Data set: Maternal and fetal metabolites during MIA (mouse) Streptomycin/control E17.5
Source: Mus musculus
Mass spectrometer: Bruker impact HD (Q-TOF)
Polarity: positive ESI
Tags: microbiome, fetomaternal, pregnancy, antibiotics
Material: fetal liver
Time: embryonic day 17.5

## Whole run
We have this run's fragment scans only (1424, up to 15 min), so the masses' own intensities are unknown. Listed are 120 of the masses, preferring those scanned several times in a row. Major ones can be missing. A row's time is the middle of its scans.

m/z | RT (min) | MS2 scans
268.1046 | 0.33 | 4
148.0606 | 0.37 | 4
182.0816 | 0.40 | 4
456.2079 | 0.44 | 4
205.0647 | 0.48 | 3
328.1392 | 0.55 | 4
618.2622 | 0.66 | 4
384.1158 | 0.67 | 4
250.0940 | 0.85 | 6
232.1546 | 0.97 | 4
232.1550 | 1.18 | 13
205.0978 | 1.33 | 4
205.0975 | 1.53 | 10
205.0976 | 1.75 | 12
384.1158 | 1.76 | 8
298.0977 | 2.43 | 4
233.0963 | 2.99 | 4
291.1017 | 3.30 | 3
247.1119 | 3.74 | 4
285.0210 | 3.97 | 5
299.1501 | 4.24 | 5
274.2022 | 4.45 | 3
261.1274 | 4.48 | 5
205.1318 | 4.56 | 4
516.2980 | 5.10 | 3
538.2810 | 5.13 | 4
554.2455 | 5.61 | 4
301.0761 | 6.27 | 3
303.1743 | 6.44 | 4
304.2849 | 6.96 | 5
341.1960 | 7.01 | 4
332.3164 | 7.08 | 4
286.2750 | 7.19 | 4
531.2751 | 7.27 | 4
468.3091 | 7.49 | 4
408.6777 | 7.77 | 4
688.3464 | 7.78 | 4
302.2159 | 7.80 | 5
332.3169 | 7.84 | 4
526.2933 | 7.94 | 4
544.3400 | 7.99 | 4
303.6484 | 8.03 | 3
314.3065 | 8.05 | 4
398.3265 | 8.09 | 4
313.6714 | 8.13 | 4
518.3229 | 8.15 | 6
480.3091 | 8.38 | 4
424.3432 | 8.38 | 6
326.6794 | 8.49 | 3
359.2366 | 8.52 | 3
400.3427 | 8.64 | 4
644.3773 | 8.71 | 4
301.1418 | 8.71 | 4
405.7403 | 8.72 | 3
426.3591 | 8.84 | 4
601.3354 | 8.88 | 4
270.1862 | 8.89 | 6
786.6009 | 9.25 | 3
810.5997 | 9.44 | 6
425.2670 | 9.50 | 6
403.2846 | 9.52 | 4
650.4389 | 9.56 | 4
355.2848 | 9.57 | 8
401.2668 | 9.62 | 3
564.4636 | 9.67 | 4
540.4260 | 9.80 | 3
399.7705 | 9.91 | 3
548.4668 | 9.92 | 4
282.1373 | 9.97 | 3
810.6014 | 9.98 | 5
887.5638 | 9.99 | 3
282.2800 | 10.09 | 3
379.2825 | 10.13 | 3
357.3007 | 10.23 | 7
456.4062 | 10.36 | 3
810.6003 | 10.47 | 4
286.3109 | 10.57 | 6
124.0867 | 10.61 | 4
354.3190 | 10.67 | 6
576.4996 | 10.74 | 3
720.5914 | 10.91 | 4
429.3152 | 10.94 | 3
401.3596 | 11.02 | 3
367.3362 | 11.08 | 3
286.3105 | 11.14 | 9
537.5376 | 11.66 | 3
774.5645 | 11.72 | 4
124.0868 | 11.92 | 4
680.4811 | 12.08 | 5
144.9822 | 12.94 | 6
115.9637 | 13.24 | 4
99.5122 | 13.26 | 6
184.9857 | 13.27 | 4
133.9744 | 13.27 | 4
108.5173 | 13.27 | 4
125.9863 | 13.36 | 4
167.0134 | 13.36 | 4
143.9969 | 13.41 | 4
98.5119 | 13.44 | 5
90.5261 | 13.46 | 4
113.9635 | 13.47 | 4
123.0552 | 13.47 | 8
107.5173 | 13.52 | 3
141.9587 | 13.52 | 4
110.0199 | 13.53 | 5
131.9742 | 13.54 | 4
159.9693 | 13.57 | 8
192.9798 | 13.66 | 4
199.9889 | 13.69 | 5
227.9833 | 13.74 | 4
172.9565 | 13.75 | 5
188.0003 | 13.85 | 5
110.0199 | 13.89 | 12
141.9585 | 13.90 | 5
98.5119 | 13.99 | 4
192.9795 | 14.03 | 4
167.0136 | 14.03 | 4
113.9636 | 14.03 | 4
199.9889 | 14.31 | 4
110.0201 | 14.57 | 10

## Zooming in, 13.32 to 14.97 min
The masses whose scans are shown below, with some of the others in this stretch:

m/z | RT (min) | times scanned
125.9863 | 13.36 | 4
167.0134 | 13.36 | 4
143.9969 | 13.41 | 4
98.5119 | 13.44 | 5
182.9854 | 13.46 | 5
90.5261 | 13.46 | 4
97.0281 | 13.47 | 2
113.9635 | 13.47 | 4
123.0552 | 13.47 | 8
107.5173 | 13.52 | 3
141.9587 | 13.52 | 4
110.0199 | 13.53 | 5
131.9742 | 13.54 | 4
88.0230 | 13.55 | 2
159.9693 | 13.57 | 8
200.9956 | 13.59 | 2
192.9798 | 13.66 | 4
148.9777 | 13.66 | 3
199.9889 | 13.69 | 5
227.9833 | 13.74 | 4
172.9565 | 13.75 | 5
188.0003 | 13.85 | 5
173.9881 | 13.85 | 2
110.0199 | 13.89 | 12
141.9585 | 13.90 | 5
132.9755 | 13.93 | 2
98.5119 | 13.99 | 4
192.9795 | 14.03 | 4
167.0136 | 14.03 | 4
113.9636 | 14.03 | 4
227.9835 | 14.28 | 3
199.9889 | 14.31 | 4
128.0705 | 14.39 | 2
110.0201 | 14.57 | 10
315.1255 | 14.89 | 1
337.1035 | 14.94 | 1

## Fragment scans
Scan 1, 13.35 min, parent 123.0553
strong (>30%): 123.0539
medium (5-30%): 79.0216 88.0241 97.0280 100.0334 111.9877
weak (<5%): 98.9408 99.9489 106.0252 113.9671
Tentative composition C6H7N2O+. A better scan would help confirm this.

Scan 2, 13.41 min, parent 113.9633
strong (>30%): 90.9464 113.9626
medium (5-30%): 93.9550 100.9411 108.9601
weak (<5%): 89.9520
Likely iron adduct ion: FeC2H4NO+. A better scan would help confirm this.

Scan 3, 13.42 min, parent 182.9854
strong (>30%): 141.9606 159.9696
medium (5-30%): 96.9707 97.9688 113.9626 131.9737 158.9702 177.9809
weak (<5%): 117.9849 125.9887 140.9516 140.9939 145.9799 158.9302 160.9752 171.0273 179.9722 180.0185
Reads as inorganic or metal-containing ion.

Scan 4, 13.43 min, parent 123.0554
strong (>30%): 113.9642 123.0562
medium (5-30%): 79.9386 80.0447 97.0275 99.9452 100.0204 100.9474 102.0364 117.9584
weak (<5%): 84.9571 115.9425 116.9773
Tentative composition C6H7N2O+. A better scan would help confirm this.

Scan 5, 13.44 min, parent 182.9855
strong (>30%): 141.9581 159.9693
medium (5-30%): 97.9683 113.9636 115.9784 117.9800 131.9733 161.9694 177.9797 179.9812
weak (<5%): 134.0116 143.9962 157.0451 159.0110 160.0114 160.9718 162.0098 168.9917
Reads as inorganic or metal-containing ion.

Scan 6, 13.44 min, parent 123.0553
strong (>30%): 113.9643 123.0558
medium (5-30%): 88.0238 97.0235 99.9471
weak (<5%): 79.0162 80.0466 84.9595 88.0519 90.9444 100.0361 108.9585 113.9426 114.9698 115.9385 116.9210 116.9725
Tentative composition C6H7N2O+. A better scan would help confirm this.

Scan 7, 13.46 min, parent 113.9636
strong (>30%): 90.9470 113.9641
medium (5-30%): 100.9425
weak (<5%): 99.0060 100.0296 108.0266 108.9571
Reads as inorganic or metal-containing ion.

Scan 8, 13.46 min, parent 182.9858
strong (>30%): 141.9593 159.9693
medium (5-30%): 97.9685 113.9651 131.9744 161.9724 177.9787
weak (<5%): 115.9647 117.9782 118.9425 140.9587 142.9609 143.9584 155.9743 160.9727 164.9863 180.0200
Reads as inorganic or metal-containing ion.

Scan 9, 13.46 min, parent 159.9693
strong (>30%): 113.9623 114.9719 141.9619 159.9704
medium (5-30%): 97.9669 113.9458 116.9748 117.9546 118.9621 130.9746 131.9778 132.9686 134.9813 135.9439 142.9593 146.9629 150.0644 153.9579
Reads as inorganic or metal-containing ion.

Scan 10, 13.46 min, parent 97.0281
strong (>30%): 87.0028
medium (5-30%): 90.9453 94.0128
Tentative composition C5H5O2+. A better scan would help confirm this.

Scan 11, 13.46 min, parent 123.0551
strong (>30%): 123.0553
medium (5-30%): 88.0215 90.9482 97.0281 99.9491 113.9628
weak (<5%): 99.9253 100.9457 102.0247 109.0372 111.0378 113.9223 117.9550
Tentative composition C6H7N2O+.

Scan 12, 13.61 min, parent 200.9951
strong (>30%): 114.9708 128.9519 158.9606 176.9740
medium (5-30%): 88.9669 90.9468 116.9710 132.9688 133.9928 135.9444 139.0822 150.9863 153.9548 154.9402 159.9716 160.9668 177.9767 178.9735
Reads as inorganic or metal-containing ion.

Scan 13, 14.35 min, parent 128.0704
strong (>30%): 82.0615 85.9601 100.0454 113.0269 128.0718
Tentative composition C6H10NO2+.

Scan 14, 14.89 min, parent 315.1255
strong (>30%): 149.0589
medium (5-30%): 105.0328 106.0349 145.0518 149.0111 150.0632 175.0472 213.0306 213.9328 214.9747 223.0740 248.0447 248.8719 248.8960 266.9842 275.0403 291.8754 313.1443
Tentative composition C18H19O5+. A better scan would help confirm this.

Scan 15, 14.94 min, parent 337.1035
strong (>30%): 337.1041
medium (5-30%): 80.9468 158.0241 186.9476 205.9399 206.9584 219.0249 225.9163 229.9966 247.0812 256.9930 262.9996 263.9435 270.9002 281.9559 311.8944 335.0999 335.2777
Tentative composition C18H18NaO5+. Another ion of the same compound would help confirm this.

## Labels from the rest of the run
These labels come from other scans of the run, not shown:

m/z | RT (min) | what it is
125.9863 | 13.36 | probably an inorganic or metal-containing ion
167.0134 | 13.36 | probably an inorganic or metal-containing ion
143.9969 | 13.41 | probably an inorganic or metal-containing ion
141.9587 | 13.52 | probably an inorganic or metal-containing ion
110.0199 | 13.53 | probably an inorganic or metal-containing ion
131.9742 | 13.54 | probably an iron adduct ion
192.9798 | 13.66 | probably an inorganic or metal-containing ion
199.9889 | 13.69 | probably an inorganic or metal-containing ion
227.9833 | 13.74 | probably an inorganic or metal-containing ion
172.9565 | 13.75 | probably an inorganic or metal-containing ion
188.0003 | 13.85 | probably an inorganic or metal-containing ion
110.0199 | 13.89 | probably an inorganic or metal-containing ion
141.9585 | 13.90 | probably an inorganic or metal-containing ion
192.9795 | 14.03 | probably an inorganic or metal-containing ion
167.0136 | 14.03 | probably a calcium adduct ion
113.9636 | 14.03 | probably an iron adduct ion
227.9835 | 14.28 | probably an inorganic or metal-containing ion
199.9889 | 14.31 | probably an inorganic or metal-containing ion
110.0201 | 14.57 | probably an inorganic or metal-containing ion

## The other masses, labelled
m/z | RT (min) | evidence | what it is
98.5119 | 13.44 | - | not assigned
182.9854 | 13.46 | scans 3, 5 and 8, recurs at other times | probably an inorganic or metal-containing ion (perhaps background, or a peak's tail)
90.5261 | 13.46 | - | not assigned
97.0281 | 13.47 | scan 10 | tentatively C5H5O2+
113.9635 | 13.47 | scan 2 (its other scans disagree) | probably an iron adduct ion
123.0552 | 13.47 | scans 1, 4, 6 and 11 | tentatively C6H7N2O+
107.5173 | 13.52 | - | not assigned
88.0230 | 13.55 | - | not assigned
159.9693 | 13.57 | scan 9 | probably an inorganic or metal-containing ion
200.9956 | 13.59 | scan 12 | probably an inorganic or metal-containing ion
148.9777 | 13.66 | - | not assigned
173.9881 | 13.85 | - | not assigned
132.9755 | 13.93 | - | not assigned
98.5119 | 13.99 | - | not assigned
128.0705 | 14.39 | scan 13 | tentatively C6H10NO2+
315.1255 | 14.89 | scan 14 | tentatively C18H19O5+
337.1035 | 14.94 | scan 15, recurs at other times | tentatively C18H18NaO5+ (perhaps background, or a peak's tail)